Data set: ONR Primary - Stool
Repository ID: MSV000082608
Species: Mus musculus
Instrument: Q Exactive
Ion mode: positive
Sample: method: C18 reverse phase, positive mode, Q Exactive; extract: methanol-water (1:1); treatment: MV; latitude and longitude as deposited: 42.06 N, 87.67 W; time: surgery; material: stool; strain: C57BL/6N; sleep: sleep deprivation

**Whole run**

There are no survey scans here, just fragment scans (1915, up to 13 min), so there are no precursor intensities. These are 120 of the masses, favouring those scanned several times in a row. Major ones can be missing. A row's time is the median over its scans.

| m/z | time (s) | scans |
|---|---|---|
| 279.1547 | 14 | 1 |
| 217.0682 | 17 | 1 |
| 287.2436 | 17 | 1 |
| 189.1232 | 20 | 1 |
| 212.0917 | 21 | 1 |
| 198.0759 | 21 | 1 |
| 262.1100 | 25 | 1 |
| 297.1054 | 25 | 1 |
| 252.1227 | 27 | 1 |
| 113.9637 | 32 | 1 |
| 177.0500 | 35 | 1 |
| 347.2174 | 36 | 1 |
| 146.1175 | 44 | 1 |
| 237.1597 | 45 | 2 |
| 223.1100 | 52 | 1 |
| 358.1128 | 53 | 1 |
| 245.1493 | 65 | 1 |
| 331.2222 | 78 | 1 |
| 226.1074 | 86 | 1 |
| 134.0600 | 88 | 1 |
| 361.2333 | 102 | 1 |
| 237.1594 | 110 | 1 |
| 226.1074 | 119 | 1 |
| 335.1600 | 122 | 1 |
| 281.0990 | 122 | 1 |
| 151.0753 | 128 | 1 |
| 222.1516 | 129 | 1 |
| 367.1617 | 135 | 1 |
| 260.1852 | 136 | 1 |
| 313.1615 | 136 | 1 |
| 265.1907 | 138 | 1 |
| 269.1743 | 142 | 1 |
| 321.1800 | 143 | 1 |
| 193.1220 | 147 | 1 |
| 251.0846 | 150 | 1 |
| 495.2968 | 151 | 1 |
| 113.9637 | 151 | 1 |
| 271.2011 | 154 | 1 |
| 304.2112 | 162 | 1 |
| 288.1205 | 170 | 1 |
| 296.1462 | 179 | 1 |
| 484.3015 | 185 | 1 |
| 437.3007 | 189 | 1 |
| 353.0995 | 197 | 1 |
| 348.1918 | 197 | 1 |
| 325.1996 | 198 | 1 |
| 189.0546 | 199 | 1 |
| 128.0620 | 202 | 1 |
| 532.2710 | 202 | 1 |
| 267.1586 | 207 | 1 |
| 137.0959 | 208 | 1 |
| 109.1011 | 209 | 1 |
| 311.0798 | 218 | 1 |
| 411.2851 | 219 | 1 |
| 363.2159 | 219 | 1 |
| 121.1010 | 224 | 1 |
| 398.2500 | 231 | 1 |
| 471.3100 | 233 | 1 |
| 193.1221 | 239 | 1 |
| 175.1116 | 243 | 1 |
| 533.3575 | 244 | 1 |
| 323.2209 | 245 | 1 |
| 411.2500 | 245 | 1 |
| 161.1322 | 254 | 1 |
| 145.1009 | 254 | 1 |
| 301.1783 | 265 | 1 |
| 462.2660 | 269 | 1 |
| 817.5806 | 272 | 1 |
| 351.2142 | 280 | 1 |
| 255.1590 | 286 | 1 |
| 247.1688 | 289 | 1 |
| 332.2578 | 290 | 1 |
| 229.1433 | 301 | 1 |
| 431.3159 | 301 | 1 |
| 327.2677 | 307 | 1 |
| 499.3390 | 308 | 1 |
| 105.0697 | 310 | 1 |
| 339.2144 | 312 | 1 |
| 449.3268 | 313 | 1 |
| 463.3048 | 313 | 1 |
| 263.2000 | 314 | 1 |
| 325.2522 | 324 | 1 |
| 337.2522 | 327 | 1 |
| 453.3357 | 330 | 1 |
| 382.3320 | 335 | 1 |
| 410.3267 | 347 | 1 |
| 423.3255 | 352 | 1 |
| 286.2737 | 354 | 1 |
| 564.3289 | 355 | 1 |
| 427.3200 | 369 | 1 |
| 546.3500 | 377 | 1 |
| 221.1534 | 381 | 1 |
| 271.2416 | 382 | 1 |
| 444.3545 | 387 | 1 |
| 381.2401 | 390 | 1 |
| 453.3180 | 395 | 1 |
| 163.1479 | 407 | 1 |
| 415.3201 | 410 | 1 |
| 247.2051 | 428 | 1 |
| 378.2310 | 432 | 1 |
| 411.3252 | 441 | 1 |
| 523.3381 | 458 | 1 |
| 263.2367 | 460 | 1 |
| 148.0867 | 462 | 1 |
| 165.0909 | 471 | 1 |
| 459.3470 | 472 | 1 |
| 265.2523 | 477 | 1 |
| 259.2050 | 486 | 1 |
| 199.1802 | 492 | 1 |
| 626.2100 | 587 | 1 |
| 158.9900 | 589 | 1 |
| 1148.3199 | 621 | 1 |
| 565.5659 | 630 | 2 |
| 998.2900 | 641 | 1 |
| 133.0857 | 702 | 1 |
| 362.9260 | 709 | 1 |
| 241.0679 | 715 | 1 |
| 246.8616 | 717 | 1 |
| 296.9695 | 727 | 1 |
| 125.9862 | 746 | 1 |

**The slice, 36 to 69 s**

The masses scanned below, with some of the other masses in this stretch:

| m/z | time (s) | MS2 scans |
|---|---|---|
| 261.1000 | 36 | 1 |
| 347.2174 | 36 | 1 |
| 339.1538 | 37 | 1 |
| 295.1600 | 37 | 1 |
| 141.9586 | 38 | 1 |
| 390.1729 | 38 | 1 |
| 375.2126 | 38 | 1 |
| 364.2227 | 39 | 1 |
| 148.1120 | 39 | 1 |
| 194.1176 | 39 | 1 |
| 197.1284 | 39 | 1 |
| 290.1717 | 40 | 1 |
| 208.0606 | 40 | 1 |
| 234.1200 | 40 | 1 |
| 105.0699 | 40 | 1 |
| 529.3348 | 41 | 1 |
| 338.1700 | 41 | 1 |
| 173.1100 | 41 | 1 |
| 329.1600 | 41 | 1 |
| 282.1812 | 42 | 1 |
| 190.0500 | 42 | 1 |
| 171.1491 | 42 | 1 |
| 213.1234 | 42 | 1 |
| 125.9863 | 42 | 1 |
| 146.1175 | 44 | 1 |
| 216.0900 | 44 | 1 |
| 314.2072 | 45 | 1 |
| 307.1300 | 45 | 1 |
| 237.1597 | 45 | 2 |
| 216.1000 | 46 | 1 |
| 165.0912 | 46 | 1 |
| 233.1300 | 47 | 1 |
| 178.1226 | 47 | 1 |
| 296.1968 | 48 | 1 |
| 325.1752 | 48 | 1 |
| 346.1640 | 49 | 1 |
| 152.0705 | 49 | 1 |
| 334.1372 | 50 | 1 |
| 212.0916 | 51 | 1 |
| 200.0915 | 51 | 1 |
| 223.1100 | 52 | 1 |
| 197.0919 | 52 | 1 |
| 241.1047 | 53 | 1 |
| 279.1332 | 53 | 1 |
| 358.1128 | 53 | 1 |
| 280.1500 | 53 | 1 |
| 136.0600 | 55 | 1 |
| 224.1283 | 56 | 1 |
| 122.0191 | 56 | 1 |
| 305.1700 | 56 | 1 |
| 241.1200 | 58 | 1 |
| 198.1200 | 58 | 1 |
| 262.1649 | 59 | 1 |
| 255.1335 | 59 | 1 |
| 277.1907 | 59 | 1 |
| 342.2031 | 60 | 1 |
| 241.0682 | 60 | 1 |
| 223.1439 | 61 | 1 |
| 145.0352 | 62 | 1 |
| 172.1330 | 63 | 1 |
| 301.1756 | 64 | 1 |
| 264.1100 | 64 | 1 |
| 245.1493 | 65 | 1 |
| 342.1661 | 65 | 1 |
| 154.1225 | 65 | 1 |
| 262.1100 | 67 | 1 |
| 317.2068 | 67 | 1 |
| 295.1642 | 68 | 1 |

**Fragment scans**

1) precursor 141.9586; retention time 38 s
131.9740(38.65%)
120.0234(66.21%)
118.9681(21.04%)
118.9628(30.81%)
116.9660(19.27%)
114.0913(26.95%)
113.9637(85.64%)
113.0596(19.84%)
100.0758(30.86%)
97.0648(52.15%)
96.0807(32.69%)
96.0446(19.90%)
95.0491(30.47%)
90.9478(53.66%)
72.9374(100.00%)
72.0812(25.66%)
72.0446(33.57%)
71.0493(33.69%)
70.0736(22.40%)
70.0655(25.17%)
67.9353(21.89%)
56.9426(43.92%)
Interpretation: Reads as iron adduct ion (FeC3H4NO2+). (p = 0.97)

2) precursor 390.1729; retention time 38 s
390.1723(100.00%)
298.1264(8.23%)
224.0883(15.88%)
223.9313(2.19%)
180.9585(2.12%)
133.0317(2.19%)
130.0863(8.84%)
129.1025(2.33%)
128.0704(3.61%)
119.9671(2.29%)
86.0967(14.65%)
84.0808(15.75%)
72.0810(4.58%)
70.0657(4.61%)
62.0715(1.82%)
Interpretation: By mass alone: 130.0863 C6H12NO2+, 129.1025 C6H13N2O+, 128.0704 C6H10NO2+, 86.0967 C5H12N+, 84.0808 C5H10N+, 72.0810 C4H10N+, 70.0657 C4H8N+. No confident formula. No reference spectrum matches.

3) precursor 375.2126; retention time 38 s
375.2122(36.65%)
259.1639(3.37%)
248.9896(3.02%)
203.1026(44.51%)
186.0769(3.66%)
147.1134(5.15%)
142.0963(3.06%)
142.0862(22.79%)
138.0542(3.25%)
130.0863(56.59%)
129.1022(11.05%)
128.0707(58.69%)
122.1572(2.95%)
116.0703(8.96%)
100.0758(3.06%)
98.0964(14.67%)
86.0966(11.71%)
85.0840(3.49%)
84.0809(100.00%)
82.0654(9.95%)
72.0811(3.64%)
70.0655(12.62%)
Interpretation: By mass alone: 142.0862 C7H12NO2+, 130.0863 C6H12NO2+, 129.1022 C6H13N2O+, 128.0707 C6H10NO2+, 116.0703 C5H10NO2+, 98.0964 C6H12N+, 86.0966 C5H12N+, 84.0809 C5H10N+, 82.0654 C5H8N+, 70.0655 C4H8N+. Candidate ion formulas, none certain: C17H31N2O7+, score 0.38. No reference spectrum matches.

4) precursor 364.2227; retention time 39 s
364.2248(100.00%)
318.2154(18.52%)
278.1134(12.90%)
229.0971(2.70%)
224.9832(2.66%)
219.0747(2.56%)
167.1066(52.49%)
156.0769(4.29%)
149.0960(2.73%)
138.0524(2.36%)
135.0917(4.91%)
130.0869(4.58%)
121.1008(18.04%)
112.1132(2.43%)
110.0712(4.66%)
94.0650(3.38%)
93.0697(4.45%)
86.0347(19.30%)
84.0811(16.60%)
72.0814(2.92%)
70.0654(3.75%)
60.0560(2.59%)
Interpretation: Best ion formula, uncertain: C19H30N3O4+. This scan alone may not settle the call. (p = 0.71).
Fragment ions: m/z 70.0654 C4H8N+; m/z 72.0814 C4H10N+; m/z 84.0811 C5H10N+; m/z 93.0697 C7H9+; m/z 94.0650 C6H8N+; m/z 110.0712 C5H8N3+; m/z 121.1008 C9H13+; m/z 130.0869 C6H12NO2+; m/z 135.0917 C8H11N2+; m/z 149.0960 C10H13O+; m/z 156.0769 C6H10N3O2+; m/z 167.1066 C10H15O2+; m/z 278.1134 C13H16N3O4+ (loss of C6H14); m/z 364.2248 C19H30N3O4+ precursor

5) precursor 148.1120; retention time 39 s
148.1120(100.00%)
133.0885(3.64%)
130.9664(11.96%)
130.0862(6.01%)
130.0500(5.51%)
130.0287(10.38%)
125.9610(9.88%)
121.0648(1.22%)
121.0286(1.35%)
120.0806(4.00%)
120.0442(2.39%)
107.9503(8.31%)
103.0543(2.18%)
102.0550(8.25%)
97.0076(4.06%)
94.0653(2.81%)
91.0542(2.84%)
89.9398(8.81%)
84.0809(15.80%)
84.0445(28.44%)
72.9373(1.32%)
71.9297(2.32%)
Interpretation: Ion formula C10H14N+; adduct and structure open. May be an in-source fragment.

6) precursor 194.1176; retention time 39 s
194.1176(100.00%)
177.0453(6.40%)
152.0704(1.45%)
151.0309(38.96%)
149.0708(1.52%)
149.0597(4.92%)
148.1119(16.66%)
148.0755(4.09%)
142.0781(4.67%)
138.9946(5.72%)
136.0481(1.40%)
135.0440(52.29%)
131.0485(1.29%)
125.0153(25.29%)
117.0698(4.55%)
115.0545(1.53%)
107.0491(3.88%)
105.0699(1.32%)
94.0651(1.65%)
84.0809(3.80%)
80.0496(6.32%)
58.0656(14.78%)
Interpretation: Ion C11H16NO2+, likely [M+H]+ of C11H15NO2; structure open. (p = 0.90).
Fragment ions: m/z 58.0656 C3H8N+; m/z 80.0496 C5H6N+; m/z 84.0809 C5H10N+; m/z 107.0491 C7H7O+ (loss of C4H9NO); m/z 117.0698 C9H9+ (loss of C2H7NO2); m/z 135.0440 C8H7O2+ (loss of C3H9N); m/z 148.0755 C9H10NO+ (loss of C2H6O); m/z 148.1119 C10H14N+ (loss of CH2O2); m/z 149.0597 C9H9O2+ (loss of C2H7N); m/z 194.1176 C11H16NO2+ precursor

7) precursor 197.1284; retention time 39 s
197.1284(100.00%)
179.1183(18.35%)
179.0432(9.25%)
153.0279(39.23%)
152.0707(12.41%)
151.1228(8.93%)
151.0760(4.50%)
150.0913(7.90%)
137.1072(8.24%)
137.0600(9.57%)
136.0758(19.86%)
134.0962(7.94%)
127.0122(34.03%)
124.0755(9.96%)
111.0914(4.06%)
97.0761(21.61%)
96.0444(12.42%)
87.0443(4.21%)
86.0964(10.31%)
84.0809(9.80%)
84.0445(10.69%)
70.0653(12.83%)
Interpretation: Ion formula C10H17N2O2+; adduct and structure open. (p = 0.97).
Chance of each structure for C10H13NO2 [M+NH4]+: 0.23 Salsolinol, CC1NCCc2cc(O)c(O)cc21; 0.05 N-Methylnorsalsolinol, CN1CCc2cc(O)c(O)cc2C1; 0.04 3,4-Methylenedioxyamphetamine (MDA), CC(N)Cc1ccc2c(c1)OCO2; 0.68 none of these
Fragment ions: m/z 70.0653 C4H8N+; m/z 84.0445 C4H6NO+; m/z 84.0809 C5H10N+; m/z 86.0964 C5H12N+; m/z 87.0443 C4H7O2+; m/z 96.0444 C5H6NO+; m/z 97.0761 C5H9N2+; m/z 111.0914 C6H11N2+ (loss of C4H6O2); m/z 124.0755 C7H10NO+ (loss of C3H7NO); m/z 134.0962 C9H12N+ (loss of CH5NO2); m/z 136.0758 C8H10NO+ (loss of C2H7NO); m/z 137.0600 C8H9O2+ (loss of C2H8N2); m/z 137.1072 C8H13N2+ (loss of C2H4O2); m/z 150.0913 C9H12NO+ (loss of CH5NO); m/z 151.0760 C9H11O2+ (loss of CH6N2); m/z 151.1228 C9H15N2+ (loss of CH2O2); m/z 152.0707 C8H10NO2+ (loss of C2H7N); m/z 179.1183 C10H15N2O+ (loss of H2O); m/z 197.1284 C10H17N2O2+ precursor

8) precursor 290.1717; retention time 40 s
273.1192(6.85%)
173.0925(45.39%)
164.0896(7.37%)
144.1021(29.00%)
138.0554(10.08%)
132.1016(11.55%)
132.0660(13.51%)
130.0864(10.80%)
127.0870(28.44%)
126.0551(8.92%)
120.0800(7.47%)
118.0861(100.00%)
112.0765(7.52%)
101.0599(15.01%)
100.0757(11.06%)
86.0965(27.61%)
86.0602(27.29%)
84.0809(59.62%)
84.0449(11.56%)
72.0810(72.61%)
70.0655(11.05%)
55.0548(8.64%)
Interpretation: Ion C12H24N3O5+, likely [M+H]+ of C12H23N3O5; structure open. (p = 0.90).
Fragment ions: m/z 55.0548 C4H7+; m/z 70.0655 C4H8N+; m/z 72.0810 C4H10N+; m/z 84.0449 C4H6NO+; m/z 84.0809 C5H10N+; m/z 86.0602 C4H8NO+; m/z 86.0965 C5H12N+; m/z 100.0757 C5H10NO+; m/z 101.0599 C5H9O2+; m/z 112.0765 C6H10NO+; m/z 118.0861 C5H12NO2+; m/z 120.0800 C8H10N+; m/z 126.0551 C6H8NO2+; m/z 127.0870 C6H11N2O+; m/z 130.0864 C6H12NO2+; m/z 132.0660 C5H10NO3+; m/z 132.1016 C6H14NO2+; m/z 138.0554 C7H8NO2+; m/z 144.1021 C7H14NO2+; m/z 173.0925 C7H13N2O3+

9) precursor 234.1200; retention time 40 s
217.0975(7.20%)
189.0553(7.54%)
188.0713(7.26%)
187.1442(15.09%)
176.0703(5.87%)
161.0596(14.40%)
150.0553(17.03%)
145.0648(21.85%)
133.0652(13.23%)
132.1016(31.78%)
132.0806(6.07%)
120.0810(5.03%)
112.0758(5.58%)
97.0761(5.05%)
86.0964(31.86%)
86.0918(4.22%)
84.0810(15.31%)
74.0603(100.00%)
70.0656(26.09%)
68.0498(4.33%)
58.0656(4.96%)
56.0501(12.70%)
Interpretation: By mass alone: 132.1016 C6H14NO2+, 120.0810 C8H10N+, 112.0758 C6H10NO+, 97.0761 C5H9N2+, 86.0964 C5H12N+, 84.0810 C5H10N+, 74.0603 C3H8NO+, 70.0656 C4H8N+, 56.0501 C3H6N+. No confident formula. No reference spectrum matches.

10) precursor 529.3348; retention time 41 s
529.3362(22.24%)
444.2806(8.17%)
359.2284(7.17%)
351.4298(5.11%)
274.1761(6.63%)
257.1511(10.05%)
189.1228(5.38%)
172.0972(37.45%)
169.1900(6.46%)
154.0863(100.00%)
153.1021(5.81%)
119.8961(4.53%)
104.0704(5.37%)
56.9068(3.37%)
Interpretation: By mass alone: 172.0972 C8H14NO3+, 154.0863 C8H12NO2+, 153.1021 C8H13N2O+, 104.0704 C4H10NO2+. No confident formula. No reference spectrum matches.

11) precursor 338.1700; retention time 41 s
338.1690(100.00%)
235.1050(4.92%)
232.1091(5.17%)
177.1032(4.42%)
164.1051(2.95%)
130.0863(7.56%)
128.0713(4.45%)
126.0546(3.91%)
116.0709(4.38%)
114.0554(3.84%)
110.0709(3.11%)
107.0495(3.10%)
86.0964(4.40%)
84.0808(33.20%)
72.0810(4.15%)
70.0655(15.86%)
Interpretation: Ion C16H24N3O5+, likely [M+H]+ of C16H23N3O5; structure open. This scan alone may not settle the call. (p = 0.71).
Fragment ions: m/z 70.0655 C4H8N+; m/z 72.0810 C4H10N+; m/z 84.0808 C5H10N+; m/z 86.0964 C5H12N+; m/z 107.0495 C7H7O+; m/z 110.0709 C5H8N3+; m/z 114.0554 C5H8NO2+; m/z 116.0709 C5H10NO2+; m/z 126.0546 C6H8NO2+; m/z 128.0713 C6H10NO2+; m/z 130.0863 C6H12NO2+; m/z 232.1091 C14H16O3+•; m/z 338.1690 C16H24N3O5+ precursor

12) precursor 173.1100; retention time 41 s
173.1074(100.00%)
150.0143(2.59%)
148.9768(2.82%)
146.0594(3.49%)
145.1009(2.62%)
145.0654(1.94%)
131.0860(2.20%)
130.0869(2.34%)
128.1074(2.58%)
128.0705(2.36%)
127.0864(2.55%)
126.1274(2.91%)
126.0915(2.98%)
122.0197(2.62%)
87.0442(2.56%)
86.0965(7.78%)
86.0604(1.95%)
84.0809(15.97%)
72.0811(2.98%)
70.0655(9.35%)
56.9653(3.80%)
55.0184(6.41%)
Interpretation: By mass alone: 126.1274 C8H16N+, 86.0965 C5H12N+, 84.0809 C5H10N+, 72.0811 C4H10N+, 70.0655 C4H8N+. Candidate ion formulas, none certain: C8H17N2S+, score 0.09. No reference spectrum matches.

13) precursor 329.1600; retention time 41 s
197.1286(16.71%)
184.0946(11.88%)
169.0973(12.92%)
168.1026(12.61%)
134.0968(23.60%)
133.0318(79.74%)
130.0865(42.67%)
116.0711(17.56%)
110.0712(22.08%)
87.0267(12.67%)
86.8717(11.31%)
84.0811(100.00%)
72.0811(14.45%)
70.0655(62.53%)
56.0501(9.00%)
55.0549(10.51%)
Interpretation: By mass alone: 169.0973 C8H13N2O2+, 134.0968 C9H12N+, 130.0865 C6H12NO2+, 116.0711 C5H10NO2+, 110.0712 C5H8N3+, 84.0811 C5H10N+, 72.0811 C4H10N+, 70.0655 C4H8N+, 56.0501 C3H6N+. No confident formula. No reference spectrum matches.

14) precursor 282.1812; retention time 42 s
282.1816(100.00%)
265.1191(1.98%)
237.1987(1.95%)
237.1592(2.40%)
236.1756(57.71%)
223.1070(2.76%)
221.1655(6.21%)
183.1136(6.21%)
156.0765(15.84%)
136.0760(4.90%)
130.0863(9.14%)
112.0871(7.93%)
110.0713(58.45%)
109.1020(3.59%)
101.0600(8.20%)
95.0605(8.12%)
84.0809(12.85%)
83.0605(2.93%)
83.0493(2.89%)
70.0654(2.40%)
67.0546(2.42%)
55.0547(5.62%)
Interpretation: Likely 3-(1H-imidazol-5-yl)-2-(octanoylamino)propanoic acid, CCCCCCCC(=O)NC(Cc1cnc[nH]1)C(=O)O or a close isomer (C14H23N3O3, [M+H]+). (p = 0.78).
Chance of each structure for C14H23N3O3 [M+H]+: 0.21 3-(1H-imidazol-5-yl)-2-(octanoylamino)propanoic acid, CCCCCCCC(=O)NC(Cc1cnc[nH]1)C(=O)O; 0.79 none of these
Fragment ions: m/z 55.0547 C4H7+; m/z 67.0546 C5H7+; m/z 70.0654 C4H8N+; m/z 83.0493 C5H7O+; m/z 83.0605 C4H7N2+; m/z 84.0809 C5H10N+; m/z 95.0605 C5H7N2+; m/z 101.0600 C5H9O2+; m/z 109.1020 C8H13+; m/z 110.0713 C5H8N3+; m/z 112.0871 C5H10N3+; m/z 130.0863 C6H12NO2+; m/z 136.0760 C8H10NO+; m/z 156.0765 C6H10N3O2+; m/z 183.1136 C9H15N2O2+ (loss of C5H9NO); m/z 221.1655 C13H21N2O+ (loss of CH3NO2); m/z 223.1070 C11H15N2O3+ (loss of C3H9N); m/z 236.1756 C13H22N3O+ (loss of CH2O2); m/z 237.1592 C13H21N2O2+ (loss of CH3NO); m/z 282.1816 C14H24N3O3+ precursor

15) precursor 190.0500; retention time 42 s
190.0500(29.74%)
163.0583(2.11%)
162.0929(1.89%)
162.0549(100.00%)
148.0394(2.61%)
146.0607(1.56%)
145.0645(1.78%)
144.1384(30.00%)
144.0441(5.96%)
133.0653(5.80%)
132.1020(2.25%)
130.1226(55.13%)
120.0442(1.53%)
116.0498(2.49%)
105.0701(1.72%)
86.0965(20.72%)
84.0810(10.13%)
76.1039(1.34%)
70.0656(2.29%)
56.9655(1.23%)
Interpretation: [M+H]+ of C10H7NO3; best candidate, uncertain: Kynurenic acid, O=C(O)c1cc(=O)c2ccccc2[nH]1.

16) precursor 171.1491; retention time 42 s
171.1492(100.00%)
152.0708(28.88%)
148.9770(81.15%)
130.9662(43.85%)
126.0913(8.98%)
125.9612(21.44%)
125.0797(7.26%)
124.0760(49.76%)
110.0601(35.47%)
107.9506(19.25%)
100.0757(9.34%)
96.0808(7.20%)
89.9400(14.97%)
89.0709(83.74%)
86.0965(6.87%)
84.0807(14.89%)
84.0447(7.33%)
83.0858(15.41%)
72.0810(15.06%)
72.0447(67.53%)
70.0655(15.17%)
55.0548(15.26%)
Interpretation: [M+H]+ of C9H18N2O; best candidate, uncertain: 3-Cyclohexyl-1,1-dimethylurea, CN(C)C(=O)NC1CCCCC1.

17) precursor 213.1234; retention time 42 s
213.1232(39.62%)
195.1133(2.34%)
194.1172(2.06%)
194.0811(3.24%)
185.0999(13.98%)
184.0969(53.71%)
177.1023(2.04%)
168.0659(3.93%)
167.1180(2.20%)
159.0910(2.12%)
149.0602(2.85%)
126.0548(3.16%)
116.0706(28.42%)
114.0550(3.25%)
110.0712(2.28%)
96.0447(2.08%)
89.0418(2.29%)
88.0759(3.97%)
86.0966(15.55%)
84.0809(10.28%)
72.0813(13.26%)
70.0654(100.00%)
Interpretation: Tentatively Pro-Pro, O=C(O)C1CCCN1C(=O)C1CCCN1 or a related isomer (C10H16N2O3, [M+H]+). (p = 0.53). Likely class: Carboxylic acids and derivatives.
Fragment ions: m/z 70.0654 C4H8N+; m/z 72.0813 C4H10N+; m/z 84.0809 C5H10N+; m/z 86.0966 C5H12N+; m/z 116.0706 C5H10NO2+ (loss of C5H7NO); m/z 184.0969 C9H14NO3+ (loss of CH3N); m/z 213.1232 C10H17N2O3+ precursor

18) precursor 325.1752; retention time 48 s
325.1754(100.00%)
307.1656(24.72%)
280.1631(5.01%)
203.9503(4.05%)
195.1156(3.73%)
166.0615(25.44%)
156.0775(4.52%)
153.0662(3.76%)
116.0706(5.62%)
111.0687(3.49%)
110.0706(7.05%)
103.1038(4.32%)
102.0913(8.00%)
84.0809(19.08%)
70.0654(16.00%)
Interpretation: Best ion formula, uncertain: C16H25N2O5+. Another ion of the same compound would help confirm this. (p = 0.85).
Fragment ions: m/z 70.0654 C4H8N+; m/z 84.0809 C5H10N+; m/z 102.0913 C5H12NO+; m/z 116.0706 C5H10NO2+; m/z 153.0662 C7H9N2O2+; m/z 166.0615 C9H10O3+•; m/z 307.1656 C16H23N2O4+ (loss of H2O); m/z 325.1754 C16H25N2O5+ precursor

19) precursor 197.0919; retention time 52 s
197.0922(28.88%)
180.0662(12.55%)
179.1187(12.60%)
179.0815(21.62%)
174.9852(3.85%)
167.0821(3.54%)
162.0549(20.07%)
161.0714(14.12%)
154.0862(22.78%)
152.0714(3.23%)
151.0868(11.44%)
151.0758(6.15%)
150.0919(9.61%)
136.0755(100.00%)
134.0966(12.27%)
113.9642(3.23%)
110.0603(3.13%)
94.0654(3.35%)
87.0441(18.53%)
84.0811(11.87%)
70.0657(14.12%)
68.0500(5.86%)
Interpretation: Ion formula C9H13N2O3+; adduct and structure open. (p = 1.00).
Fragment ions: m/z 68.0500 C4H6N+; m/z 70.0657 C4H8N+; m/z 84.0811 C5H10N+; m/z 87.0441 C4H7O2+; m/z 136.0755 C8H10NO+ (loss of CH3NO2); m/z 151.0868 C8H11N2O+ (loss of CH2O2); m/z 154.0862 C8H12NO2+ (loss of HNCO); m/z 161.0714 C9H9N2O+ (loss of 2 H2O); m/z 162.0549 C9H8NO2+ (loss of H2O + NH3); m/z 179.0815 C9H11N2O2+ (loss of H2O); m/z 180.0662 C9H10NO3+ (loss of NH3); m/z 197.0922 C9H13N2O3+ precursor

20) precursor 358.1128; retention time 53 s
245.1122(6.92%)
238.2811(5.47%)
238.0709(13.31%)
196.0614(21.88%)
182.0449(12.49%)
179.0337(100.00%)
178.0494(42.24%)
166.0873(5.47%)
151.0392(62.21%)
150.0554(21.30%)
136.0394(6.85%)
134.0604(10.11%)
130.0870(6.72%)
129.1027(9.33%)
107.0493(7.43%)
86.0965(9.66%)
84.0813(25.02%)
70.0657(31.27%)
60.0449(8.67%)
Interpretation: Ion formula C15H20NO9+; adduct and structure open. (p = 1.00). Likely class: Carboxylic acids and derivatives.
Fragment ions: m/z 60.0449 C2H6NO+; m/z 70.0657 C4H8N+; m/z 84.0813 C5H10N+; m/z 86.0965 C5H12N+; m/z 107.0493 C7H7O+; m/z 130.0870 C6H12NO2+; m/z 134.0604 C8H8NO+; m/z 136.0394 C7H6NO2+; m/z 150.0554 C8H8NO2+; m/z 151.0392 C8H7O3+; m/z 178.0494 C9H8NO3+; m/z 179.0337 C9H7O4+; m/z 182.0449 C8H8NO4+; m/z 238.0709 C11H12NO5+

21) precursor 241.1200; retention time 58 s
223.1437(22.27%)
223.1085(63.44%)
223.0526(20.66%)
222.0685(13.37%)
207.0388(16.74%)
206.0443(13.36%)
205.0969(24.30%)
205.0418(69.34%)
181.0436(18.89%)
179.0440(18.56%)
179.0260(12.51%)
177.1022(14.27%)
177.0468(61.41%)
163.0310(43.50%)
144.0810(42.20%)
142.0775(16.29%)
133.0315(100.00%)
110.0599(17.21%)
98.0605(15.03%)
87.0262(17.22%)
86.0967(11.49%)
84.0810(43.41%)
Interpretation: Neutral losses: H2O to 223.1085. By mass alone: 110.0599 C6H8NO+, 98.0605 C5H8NO+, 86.0967 C5H12N+, 84.0810 C5H10N+. No confident formula. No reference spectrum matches.

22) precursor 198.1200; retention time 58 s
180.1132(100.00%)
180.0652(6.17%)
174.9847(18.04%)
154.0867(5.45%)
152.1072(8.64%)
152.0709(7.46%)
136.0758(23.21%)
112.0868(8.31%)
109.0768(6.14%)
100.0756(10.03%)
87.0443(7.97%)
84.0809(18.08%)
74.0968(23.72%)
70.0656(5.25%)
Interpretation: By mass alone: 100.0756 C5H10NO+, 87.0443 C4H7O2+, 84.0809 C5H10N+, 74.0968 C4H12N+, 70.0656 C4H8N+. No confident formula. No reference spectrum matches.

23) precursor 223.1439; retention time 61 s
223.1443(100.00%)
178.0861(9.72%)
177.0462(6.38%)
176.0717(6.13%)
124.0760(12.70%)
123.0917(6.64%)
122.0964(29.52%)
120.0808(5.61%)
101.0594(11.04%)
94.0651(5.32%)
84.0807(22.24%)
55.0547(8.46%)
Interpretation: Best ion formula, uncertain: C12H19N2O2+. (p = 0.85).
Fragment ions: m/z 55.0547 C4H7+; m/z 84.0807 C5H10N+; m/z 94.0651 C6H8N+; m/z 101.0594 C5H9O2+; m/z 120.0808 C8H10N+; m/z 122.0964 C8H12N+; m/z 123.0917 C7H11N2+; m/z 124.0760 C7H10NO+ (loss of C5H9NO); m/z 178.0861 C10H12NO2+ (loss of C2H7N); m/z 223.1443 C12H19N2O2+ precursor

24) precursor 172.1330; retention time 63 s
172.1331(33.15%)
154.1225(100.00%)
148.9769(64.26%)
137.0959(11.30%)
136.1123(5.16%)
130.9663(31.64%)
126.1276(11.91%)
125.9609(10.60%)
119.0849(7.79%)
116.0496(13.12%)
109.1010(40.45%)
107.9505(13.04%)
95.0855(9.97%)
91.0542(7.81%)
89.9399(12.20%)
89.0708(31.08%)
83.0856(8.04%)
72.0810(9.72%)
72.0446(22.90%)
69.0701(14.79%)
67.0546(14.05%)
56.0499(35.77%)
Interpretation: [M+H]+ of C9H17NO2; best candidate, uncertain: gabapentin, NCC1(CC(=O)O)CCCCC1. (p = 0.56).
Chance of each structure for C9H17NO2 [M+H]+: 0.56 gabapentin, NCC1(CC(=O)O)CCCCC1; 0.44 none of these
Fragment ions: m/z 56.0499 C3H6N+; m/z 67.0546 C5H7+; m/z 69.0701 C5H9+; m/z 72.0446 C3H6NO+; m/z 72.0810 C4H10N+; m/z 83.0856 C6H11+ (loss of C3H7NO2); m/z 91.0542 C7H7+; m/z 95.0855 C7H11+ (loss of C2H7NO2); m/z 109.1010 C8H13+ (loss of CH5NO2); m/z 119.0849 C9H11+ (loss of 2 H2O + NH3); m/z 126.1276 C8H16N+ (loss of CH2O2); m/z 136.1123 C9H14N+ (loss of 2 H2O); m/z 137.0959 C9H13O+ (loss of H2O + NH3); m/z 154.1225 C9H16NO+ (loss of H2O); m/z 172.1331 C9H18NO2+ precursor

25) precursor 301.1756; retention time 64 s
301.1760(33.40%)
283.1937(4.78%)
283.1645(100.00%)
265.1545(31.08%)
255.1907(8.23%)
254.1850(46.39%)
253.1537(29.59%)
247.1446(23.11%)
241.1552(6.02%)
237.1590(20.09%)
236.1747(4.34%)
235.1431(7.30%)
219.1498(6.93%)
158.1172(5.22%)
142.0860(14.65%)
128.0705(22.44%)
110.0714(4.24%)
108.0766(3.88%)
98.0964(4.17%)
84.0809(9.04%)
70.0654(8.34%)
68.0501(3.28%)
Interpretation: Ion formula C14H25N2O5+; adduct and structure open. (p = 0.99).
Fragment ions: m/z 70.0654 C4H8N+; m/z 84.0809 C5H10N+; m/z 98.0964 C6H12N+; m/z 128.0705 C6H10NO2+; m/z 142.0860 C7H12NO2+; m/z 158.1172 C8H16NO2+; m/z 219.1498 C13H19N2O+; m/z 235.1431 C13H19N2O2+; m/z 237.1590 C13H21N2O2+ (loss of CH2O2 + H2O); m/z 241.1552 C12H21N2O3+ (loss of C2H4O2); m/z 247.1446 C14H19N2O2+ (loss of 3 H2O); m/z 253.1537 C13H21N2O3+ (loss of CH4O2); m/z 265.1545 C14H21N2O3+ (loss of 2 H2O); m/z 283.1645 C14H23N2O4+ (loss of H2O); m/z 301.1760 C14H25N2O5+ precursor

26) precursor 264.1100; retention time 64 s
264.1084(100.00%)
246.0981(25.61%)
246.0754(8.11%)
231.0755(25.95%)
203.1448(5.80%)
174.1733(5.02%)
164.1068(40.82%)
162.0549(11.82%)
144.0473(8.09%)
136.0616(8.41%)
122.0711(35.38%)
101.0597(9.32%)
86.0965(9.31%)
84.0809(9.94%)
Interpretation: By mass alone: 136.0616 C5H6N5+, 122.0711 C6H8N3+, 101.0597 C5H9O2+, 86.0965 C5H12N+, 84.0809 C5H10N+. No confident formula. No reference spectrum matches.

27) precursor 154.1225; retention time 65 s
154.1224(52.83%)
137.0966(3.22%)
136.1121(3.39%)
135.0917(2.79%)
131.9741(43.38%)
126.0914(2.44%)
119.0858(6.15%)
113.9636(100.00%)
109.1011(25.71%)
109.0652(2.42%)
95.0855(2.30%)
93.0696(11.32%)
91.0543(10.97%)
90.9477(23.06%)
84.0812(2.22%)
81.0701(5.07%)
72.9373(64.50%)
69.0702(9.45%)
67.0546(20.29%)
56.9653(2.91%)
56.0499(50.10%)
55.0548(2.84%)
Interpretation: Comes out with scan 24, and together they fit one molecule, C9H17NO2, as [M+H]+ there and [M+H-H2O]+ here. So this ion is probably C9H16NO+.

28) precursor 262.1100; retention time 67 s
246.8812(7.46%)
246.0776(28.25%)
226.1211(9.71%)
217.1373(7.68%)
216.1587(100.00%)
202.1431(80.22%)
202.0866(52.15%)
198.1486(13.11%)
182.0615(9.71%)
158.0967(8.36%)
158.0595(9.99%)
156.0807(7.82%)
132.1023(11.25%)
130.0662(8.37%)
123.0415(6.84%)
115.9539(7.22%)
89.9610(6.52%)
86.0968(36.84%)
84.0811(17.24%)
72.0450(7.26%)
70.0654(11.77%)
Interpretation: By mass alone: 158.0967 C11H12N+, 156.0807 C11H10N+, 132.1023 C6H14NO2+, 86.0968 C5H12N+, 84.0811 C5H10N+, 72.0450 C3H6NO+, 70.0654 C4H8N+. No confident formula. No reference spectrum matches.

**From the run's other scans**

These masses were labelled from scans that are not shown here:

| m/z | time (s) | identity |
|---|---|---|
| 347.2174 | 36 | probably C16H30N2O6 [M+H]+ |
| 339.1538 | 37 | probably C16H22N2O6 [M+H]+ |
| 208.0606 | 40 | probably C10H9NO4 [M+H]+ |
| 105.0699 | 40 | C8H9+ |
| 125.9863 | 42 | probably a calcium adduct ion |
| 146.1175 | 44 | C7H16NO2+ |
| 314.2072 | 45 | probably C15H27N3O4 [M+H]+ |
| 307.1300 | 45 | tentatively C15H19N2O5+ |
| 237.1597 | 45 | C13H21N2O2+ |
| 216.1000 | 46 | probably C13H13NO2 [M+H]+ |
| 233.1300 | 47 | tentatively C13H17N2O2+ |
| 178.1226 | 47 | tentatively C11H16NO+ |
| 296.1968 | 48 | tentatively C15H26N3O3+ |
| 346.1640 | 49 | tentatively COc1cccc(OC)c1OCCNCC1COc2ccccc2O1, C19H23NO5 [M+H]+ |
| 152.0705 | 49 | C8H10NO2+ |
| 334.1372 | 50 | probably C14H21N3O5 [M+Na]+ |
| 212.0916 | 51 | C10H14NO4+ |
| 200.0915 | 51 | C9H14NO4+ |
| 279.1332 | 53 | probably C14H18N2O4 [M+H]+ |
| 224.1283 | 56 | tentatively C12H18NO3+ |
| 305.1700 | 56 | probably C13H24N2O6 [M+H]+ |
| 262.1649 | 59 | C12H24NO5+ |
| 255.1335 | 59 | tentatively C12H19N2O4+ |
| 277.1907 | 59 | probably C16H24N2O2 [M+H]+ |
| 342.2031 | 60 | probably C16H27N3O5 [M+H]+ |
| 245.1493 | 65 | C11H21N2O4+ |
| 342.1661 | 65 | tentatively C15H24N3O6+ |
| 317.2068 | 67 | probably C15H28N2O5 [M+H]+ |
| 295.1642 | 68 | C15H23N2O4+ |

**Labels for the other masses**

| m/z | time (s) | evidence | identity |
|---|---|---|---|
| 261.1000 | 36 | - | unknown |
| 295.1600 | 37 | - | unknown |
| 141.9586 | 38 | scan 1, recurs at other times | probably an iron adduct ion (perhaps background, or a peak's tail) |
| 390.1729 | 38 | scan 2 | unknown |
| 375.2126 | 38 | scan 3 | unknown |
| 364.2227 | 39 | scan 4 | tentatively C19H30N3O4+ |
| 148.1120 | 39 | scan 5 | probably C10H14N+ |
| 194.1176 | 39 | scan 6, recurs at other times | probably C11H15NO2 [M+H]+ (perhaps background, or a peak's tail) |
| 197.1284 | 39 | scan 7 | C10H17N2O2+ |
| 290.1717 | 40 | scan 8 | probably C12H23N3O5 [M+H]+ |
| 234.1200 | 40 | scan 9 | unknown |
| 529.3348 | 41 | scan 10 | unknown |
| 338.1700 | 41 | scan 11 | probably C16H23N3O5 [M+H]+ |
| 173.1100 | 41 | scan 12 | unknown |
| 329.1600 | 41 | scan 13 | unknown |
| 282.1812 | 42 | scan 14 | likely 3-(1H-imidazol-5-yl)-2-(octanoylamino)propanoic acid or an isomer, C14H23N3O3 [M+H]+ |
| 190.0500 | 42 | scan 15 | tentatively Kynurenic acid, C10H7NO3 [M+H]+ |
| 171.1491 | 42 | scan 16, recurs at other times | tentatively 3-Cyclohexyl-1,1-dimethylurea, C9H18N2O [M+H]+ (perhaps background, or a peak's tail) |
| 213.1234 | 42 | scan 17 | tentatively Pro-Pro or an isomer, C10H16N2O3 [M+H]+ |
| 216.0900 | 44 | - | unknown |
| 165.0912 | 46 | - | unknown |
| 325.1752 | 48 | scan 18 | tentatively C16H25N2O5+ |
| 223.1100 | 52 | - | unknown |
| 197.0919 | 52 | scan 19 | C9H13N2O3+ |
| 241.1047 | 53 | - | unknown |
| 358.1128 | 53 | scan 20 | C15H20NO9+ |
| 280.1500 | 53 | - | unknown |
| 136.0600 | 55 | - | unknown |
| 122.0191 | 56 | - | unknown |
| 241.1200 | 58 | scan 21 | unknown |
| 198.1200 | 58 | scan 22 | unknown |
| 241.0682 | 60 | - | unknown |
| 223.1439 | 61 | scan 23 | tentatively C12H19N2O2+ |
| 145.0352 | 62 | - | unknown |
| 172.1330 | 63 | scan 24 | tentatively gabapentin, C9H17NO2 [M+H]+ |
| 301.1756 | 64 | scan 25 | C14H25N2O5+ |
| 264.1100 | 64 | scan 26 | unknown |
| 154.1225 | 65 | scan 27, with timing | probably [M+H-H2O]+ of the molecule that gives 172.1330 (tentatively gabapentin) |
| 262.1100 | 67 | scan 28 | unknown |

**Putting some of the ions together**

- At 63 s, 2 masses probably come from one molecule, tentatively gabapentin (C9H17NO2): 172.1330 [M+H]+ and 154.1225 [M+H-H2O]+.